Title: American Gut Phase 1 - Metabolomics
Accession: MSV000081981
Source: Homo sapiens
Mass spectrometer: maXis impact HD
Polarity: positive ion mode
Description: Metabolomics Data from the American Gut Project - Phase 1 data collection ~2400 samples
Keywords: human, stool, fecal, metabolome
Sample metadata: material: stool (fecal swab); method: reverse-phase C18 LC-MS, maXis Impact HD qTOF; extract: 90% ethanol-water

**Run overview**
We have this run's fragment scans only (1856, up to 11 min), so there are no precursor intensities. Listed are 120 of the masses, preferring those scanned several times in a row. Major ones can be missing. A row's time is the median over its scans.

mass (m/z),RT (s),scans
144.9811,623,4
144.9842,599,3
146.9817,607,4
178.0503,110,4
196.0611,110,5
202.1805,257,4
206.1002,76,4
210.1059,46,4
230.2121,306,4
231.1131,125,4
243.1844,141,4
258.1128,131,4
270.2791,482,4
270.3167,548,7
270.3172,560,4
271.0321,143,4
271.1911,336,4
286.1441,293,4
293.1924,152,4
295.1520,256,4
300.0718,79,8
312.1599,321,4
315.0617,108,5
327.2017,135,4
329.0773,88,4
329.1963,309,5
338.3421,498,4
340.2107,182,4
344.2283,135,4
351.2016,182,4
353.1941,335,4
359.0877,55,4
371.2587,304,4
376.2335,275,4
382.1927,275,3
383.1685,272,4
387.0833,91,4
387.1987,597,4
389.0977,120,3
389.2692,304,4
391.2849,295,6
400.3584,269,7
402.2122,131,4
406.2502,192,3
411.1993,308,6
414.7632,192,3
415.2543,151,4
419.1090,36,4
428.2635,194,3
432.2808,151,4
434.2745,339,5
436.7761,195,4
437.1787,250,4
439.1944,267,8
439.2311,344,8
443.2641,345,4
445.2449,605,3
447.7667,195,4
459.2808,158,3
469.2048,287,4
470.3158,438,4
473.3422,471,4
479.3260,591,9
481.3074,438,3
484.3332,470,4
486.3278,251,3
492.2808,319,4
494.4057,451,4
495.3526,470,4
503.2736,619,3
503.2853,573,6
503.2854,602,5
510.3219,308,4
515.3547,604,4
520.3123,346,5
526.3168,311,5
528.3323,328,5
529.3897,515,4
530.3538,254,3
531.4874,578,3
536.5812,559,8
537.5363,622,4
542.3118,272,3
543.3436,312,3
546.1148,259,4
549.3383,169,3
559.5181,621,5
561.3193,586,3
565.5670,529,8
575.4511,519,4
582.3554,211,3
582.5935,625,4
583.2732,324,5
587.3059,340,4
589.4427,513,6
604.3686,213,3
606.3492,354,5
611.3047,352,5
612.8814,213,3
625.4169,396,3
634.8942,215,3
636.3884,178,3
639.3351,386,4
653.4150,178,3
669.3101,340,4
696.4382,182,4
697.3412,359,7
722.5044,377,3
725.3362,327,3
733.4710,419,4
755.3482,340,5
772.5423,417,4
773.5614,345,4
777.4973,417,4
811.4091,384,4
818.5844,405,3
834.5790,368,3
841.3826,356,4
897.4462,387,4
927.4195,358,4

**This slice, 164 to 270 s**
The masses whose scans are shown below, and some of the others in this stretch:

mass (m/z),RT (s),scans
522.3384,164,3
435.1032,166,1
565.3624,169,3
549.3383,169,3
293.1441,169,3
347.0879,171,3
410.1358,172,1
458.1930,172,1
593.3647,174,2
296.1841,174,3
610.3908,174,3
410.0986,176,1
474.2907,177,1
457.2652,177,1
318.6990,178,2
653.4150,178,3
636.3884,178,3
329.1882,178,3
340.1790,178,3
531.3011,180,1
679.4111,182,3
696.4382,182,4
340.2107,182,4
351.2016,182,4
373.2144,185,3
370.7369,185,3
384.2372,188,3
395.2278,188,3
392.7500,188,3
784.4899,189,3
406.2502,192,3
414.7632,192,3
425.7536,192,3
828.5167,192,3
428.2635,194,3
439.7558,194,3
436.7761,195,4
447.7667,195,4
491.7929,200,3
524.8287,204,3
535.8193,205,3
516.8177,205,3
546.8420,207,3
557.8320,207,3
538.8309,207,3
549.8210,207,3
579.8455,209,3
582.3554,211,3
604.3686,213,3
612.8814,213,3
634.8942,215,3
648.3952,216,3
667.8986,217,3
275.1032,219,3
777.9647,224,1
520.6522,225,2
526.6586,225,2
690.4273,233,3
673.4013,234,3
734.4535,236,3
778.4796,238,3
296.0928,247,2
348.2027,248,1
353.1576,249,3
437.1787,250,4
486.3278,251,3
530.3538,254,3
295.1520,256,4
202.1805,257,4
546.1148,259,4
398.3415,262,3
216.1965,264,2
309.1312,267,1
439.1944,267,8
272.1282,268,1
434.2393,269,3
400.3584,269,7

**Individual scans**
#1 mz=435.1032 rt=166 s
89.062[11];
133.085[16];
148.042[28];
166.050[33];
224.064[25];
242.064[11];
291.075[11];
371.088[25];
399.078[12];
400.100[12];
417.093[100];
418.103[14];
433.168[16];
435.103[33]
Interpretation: Neutral losses: H2O to 417.093, CH2O2 + H2O to 371.088. Tentative formulas, best first: C19H18F2N4O4P+ 0.12.

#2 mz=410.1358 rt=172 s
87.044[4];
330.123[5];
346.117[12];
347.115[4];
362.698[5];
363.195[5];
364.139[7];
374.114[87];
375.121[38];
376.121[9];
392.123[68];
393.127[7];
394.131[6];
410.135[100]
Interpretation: Tentative composition C21H20N3O6+.
Peak formulas, by exact mass:
410.135 C21H20N3O6+ precursor
375.121 C21H17N3O4+•
374.114 C21H16N3O4+ loss of 2 H2O
346.117 C17H18N2O6+•
330.123 C20H16N3O2+ loss of CH4O4
87.044 C4H7O2+

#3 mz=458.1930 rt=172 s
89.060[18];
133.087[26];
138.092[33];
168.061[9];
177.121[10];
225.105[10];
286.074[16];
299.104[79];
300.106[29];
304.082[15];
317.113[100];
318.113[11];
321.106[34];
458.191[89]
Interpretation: Tentative composition C23H28N3O7+. A better scan would help confirm this.
Peak formulas, by exact mass:
458.191 C23H28N3O7+ precursor
318.113 C20H16NO3+
317.113 C16H17N2O5+
304.082 C15H14NO6+
299.104 C16H15N2O4+
168.061 C3H10N3O5+
138.092 C8H12NO+
89.060 C4H9O2+

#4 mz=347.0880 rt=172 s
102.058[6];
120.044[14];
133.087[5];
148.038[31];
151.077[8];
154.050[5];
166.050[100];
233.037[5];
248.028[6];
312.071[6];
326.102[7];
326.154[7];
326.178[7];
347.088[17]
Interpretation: Likely formula C16H14N2O7 ([M+H]+, ion C16H15N2O7+). A better scan would help confirm this.
Peak formulas, by exact mass:
347.088 C16H15N2O7+ precursor
166.050 C8H8NO3+
154.050 C7H8NO3+
151.077 C9H11O2+
120.044 C7H6NO+

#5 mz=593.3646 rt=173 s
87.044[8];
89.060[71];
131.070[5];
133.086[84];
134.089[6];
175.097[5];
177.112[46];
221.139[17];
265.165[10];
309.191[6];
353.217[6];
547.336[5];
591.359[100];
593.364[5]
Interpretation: Low-mass fragments fit 89.060 C4H9O2+, 87.044 C4H7O2+.

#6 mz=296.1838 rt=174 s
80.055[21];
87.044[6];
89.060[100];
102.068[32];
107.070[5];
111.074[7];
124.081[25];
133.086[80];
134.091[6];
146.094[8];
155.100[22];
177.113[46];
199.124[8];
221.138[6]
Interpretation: Low-mass fragments fit 107.070 C4H11O3+, 89.060 C4H9O2+, 87.044 C4H7O2+.

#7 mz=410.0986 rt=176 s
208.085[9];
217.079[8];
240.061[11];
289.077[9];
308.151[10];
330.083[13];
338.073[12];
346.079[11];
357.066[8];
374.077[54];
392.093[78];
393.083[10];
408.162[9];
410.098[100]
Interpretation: The ion is C20H16N3O7+. A better scan would help confirm this.

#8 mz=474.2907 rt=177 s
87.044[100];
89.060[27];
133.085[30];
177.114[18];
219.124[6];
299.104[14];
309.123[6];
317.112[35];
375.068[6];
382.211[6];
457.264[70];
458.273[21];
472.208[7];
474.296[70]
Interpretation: Neutral losses: NH3 to 457.264. Low-mass fragments fit 89.060 C4H9O2+, 87.044 C4H7O2+.

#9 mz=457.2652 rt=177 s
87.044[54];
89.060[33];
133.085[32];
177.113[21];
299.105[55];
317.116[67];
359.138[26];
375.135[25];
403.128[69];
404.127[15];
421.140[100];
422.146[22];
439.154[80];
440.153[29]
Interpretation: Tentative composition C20H41O11+. A better scan would help confirm this. Some main peaks are unassigned, so the spectrum may be mixed.

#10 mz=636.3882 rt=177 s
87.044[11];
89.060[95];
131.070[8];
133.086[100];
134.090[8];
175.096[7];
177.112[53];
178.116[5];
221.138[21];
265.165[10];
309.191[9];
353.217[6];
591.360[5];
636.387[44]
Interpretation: Low-mass fragments fit 89.060 C4H9O2+, 87.044 C4H7O2+.

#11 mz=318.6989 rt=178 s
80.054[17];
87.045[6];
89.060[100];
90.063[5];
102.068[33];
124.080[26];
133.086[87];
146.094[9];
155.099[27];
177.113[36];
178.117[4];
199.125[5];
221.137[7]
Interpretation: Low-mass fragments fit 89.060 C4H9O2+.

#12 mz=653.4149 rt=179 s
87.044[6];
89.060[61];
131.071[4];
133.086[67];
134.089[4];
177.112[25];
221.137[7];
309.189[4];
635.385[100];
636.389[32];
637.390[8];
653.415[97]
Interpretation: Low-mass fragments fit 89.060 C4H9O2+, 87.044 C4H7O2+.

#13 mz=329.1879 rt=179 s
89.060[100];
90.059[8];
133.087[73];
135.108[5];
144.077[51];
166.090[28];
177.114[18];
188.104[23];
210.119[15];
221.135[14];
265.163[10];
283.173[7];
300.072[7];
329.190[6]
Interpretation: Low-mass fragments fit 89.060 C4H9O2+.

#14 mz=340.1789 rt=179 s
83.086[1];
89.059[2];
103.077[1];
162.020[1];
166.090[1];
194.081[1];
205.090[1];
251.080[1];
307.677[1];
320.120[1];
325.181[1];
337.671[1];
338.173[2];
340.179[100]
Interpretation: Low-mass fragments fit 89.059 C4H9O2+, 83.086 C6H11+.

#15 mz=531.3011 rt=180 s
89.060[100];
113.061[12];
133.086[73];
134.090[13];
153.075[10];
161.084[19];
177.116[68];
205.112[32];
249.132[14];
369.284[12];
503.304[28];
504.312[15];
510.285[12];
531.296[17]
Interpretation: Likely formula C23H46O13 ([M+H]+, ion C23H47O13+).

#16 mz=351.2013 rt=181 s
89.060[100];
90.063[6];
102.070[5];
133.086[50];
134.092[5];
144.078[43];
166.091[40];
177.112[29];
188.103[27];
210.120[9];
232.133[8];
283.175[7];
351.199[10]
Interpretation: Tentative composition C16H31O8+. Another ion of the same compound would help confirm this.
Peak formulas, by exact mass:
351.199 C16H31O8+ precursor
283.175 C12H27O7+ loss of C4H4O
89.060 C4H9O2+

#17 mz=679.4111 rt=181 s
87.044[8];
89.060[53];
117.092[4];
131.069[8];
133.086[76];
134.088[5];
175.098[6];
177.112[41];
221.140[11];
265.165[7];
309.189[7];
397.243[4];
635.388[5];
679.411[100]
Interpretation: The ion is C30H63O16+. Likely class: Organooxygen compounds.
Peak formulas, by exact mass:
679.411 C30H63O16+ precursor
635.388 C28H59O15+ loss of C2H4O
397.243 C18H37O9+
265.165 C12H25O6+
89.060 C4H9O2+
87.044 C4H7O2+

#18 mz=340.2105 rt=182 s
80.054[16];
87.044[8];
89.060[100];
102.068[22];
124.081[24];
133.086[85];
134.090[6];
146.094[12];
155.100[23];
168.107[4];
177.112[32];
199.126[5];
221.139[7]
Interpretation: Low-mass fragments fit 89.060 C4H9O2+, 87.044 C4H7O2+. Tentative formulas, best first: C18H30NO5+ 0.10.

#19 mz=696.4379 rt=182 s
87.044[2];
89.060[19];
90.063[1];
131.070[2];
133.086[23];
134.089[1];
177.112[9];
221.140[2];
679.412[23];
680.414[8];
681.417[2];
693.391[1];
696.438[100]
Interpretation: [M+NH4]+ of C30H62O16, probably HO-PEG15-OH, OCCOCCOCCOCCOCCOCCOCCOCCOCCOCCOCCOCCOCCOCCOCCO. Likely class: Organooxygen compounds.
Peak formulas, by exact mass:
696.438 C30H66NO16+ precursor
679.412 C30H63O16+ loss of NH3
131.070 C6H11O3+
89.060 C4H9O2+
87.044 C4H7O2+
Candidates for C30H62O16 [M+NH4]+, with the chance of each:
HO-PEG15-OH, OCCOCCOCCOCCOCCOCCOCCOCCOCCOCCOCCOCCOCCOCCOCCO (76%)
none of these (24%)

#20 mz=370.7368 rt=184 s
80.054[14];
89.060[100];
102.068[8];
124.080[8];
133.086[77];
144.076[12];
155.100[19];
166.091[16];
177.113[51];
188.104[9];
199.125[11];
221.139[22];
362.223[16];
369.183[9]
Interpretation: Low-mass fragments fit 144.076 C5H10N3O2+, 89.060 C4H9O2+.

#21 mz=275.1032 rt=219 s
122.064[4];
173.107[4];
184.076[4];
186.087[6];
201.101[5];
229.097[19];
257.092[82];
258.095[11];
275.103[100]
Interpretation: Likely formula C14H14N2O4 ([M+H]+, ion C14H15N2O4+). Likely class: Pyridines and derivatives.
Peak formulas, by exact mass:
275.103 C14H15N2O4+ precursor
257.092 C14H13N2O3+ loss of H2O
229.097 C13H13N2O2+ loss of CH2O2
184.076 C12H10NO+ loss of C2H5NO3
173.107 C11H13N2+

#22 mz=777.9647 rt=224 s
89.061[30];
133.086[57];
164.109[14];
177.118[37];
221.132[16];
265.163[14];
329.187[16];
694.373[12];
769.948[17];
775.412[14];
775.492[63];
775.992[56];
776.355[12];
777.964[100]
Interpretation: No annotation.

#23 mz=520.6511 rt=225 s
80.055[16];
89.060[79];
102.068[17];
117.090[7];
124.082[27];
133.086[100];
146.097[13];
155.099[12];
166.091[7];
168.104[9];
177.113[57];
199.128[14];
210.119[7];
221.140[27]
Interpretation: Low-mass fragments fit 146.097 C10H12N+, 89.060 C4H9O2+.

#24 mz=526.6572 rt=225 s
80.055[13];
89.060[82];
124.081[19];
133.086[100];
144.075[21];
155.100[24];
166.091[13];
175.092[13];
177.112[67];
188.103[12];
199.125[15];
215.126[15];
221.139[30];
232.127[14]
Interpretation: Low-mass fragments fit 89.060 C4H9O2+.

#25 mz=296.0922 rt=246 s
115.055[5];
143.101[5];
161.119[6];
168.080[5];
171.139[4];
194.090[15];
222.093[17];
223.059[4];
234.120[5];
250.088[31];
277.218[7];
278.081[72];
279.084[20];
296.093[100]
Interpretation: The ion is C17H14NO4+.
Peak formulas, by exact mass:
296.093 C17H14NO4+ precursor
278.081 C17H12NO3+ loss of H2O
222.093 C15H12NO+ loss of C2H2O3
115.055 C9H7+

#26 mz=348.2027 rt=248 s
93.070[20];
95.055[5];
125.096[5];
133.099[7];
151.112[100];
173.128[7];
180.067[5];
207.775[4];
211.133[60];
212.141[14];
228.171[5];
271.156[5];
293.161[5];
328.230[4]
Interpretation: Likely formula C16H26O7 ([M+NH4]+, ion C16H30NO7+).
Peak formulas, by exact mass:
293.161 C13H25O7+ loss of C3H5N
211.133 C12H19O3+
180.067 C9H10NO3+
151.112 C10H15O+
125.096 C8H13O+
93.070 C7H9+

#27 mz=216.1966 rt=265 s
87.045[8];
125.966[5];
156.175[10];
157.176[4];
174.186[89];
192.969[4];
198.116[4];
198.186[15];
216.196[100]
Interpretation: Likely formula C12H25NO2 ([M+H]+, ion C12H26NO2+). Likely class: Carboxylic acids and derivatives.
Peak formulas, by exact mass:
216.196 C12H26NO2+ precursor
198.186 C12H24NO+ loss of H2O
174.186 C10H24NO+ loss of C2H2O
156.175 C10H22N+ loss of C2H4O2
Candidates for C12H25NO2 [M+H]+, with the chance of each:
CCCCCCCCN(CCO)C(C)=O (in silico) (20%)
none of these (80%)

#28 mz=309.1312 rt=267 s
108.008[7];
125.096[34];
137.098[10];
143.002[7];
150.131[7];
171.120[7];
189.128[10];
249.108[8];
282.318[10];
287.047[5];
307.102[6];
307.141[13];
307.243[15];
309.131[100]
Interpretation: Tentative composition C14H22NaO6+. A better scan would help confirm this.

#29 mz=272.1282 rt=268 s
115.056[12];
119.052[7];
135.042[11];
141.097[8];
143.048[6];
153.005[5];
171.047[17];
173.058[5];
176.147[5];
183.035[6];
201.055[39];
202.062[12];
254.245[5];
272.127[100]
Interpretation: The ion is C16H18NO3+.

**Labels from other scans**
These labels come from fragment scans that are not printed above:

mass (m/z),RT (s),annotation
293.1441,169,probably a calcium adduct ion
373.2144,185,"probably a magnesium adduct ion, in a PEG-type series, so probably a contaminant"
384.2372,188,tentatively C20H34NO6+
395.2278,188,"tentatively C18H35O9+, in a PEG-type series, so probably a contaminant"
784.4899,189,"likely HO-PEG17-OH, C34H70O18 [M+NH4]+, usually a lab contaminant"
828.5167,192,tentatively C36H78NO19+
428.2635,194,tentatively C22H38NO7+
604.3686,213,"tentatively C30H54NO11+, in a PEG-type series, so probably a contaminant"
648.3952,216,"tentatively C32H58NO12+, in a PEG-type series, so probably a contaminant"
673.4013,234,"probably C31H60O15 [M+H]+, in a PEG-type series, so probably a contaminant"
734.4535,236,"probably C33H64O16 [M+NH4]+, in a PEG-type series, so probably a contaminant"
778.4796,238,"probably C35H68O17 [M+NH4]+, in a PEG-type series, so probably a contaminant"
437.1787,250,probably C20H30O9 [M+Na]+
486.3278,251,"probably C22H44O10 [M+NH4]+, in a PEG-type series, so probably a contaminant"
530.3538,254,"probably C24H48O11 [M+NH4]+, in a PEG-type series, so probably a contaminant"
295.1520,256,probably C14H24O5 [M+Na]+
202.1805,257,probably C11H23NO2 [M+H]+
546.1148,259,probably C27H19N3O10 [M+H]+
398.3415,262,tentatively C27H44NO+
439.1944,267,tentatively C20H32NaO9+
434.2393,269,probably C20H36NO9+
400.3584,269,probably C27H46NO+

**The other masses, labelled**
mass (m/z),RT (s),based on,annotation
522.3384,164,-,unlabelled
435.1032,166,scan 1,unlabelled
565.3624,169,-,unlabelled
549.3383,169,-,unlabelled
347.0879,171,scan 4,probably C16H14N2O7 [M+H]+
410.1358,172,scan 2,tentatively C21H20N3O6+
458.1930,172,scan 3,tentatively C23H28N3O7+
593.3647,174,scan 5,unlabelled
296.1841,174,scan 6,unlabelled
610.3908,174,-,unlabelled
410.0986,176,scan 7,probably C20H16N3O7+
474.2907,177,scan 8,unlabelled
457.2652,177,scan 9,"tentatively C20H41O11+ (the spectrum may be mixed), in a PEG-type series, so probably a contaminant"
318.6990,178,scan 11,unlabelled
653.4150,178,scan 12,unlabelled
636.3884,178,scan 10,unlabelled
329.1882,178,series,"likely a PEG-type polymer or detergent, one of a series with steps of C2H4O"
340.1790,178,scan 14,unlabelled
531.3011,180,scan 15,probably C23H46O13 [M+H]+
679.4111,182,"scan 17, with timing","probably [M+H]+ of the molecule that gives 696.4382 (likely HO-PEG15-OH), usually a lab contaminant"
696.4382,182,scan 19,"likely HO-PEG15-OH, C30H62O16 [M+NH4]+, usually a lab contaminant"
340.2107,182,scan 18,unlabelled
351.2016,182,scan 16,"tentatively C16H31O8+, in a PEG-type series, so probably a contaminant"
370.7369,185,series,"likely a PEG-type polymer or detergent, one of a series with steps of C2H4O"
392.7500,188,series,"likely a PEG-type polymer or detergent, one of a series with steps of C2H4O"
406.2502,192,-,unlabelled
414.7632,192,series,"likely a PEG-type polymer or detergent, one of a series with steps of C2H4O"
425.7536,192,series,"likely a PEG-type polymer or detergent, one of a series with steps of C2H4O"
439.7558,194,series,"likely a PEG-type polymer or detergent, one of a series with steps of C2H4O"
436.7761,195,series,"likely a PEG-type polymer or detergent, one of a series with steps of C2H4O"
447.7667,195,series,"likely a PEG-type polymer or detergent, one of a series with steps of C2H4O"
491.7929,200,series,"likely a PEG-type polymer or detergent, one of a series with steps of C2H4O"
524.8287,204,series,"likely a PEG-type polymer or detergent, one of a series with steps of C2H4O"
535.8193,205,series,"likely a PEG-type polymer or detergent, one of a series with steps of C2H4O"
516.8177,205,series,"likely a PEG-type polymer or detergent, one of a series with steps of C2H4O"
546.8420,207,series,"likely a PEG-type polymer or detergent, one of a series with steps of C2H4O"
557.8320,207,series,"likely a PEG-type polymer or detergent, one of a series with steps of C2H4O"
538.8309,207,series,"likely a PEG-type polymer or detergent, one of a series with steps of C2H4O"
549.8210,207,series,"likely a PEG-type polymer or detergent, one of a series with steps of C2H4O"
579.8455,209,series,"likely a PEG-type polymer or detergent, one of a series with steps of C2H4O"
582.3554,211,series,"likely a PEG-type polymer or detergent, one of a series with steps of C2H4O"
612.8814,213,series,"likely a PEG-type polymer or detergent, one of a series with steps of C2H4O"
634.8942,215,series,"likely a PEG-type polymer or detergent, one of a series with steps of C2H4O"
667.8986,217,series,"likely a PEG-type polymer or detergent, one of a series with steps of C2H4O"
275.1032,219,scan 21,probably C14H14N2O4 [M+H]+
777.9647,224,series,"likely a PEG-type polymer or detergent, one of a series with steps of C2H4O"
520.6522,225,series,"likely a PEG-type polymer or detergent, one of a series with steps of C2H4O"
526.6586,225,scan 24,unlabelled
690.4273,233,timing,"probably [M+NH4]+ of the molecule that gives 673.4013 (C31H60O15), in a PEG-type series, so probably a contaminant"
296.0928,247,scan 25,C17H14NO4+
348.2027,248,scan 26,probably C16H26O7 [M+NH4]+
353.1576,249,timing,probably [M+Na]+ of the molecule that gives 348.2027 (C16H26O7)
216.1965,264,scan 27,probably C12H25NO2 [M+H]+
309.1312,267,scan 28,tentatively C14H22NaO6+
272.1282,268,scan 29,probably C16H18NO3+

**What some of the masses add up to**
- At 182 s, 2 masses probably come from one molecule, likely HO-PEG15-OH (C30H62O16), usually a lab contaminant: 696.4382 [M+NH4]+ and 679.4111 [M+H]+.
- At 234 s, 2 masses probably come from one molecule, C31H60O15, in a PEG-type series, so probably a contaminant: 673.4013 [M+H]+ and 690.4273 [M+NH4]+.
- At 248 s, 2 masses probably come from one molecule, C16H26O7: 348.2027 [M+NH4]+ and 353.1576 [M+Na]+.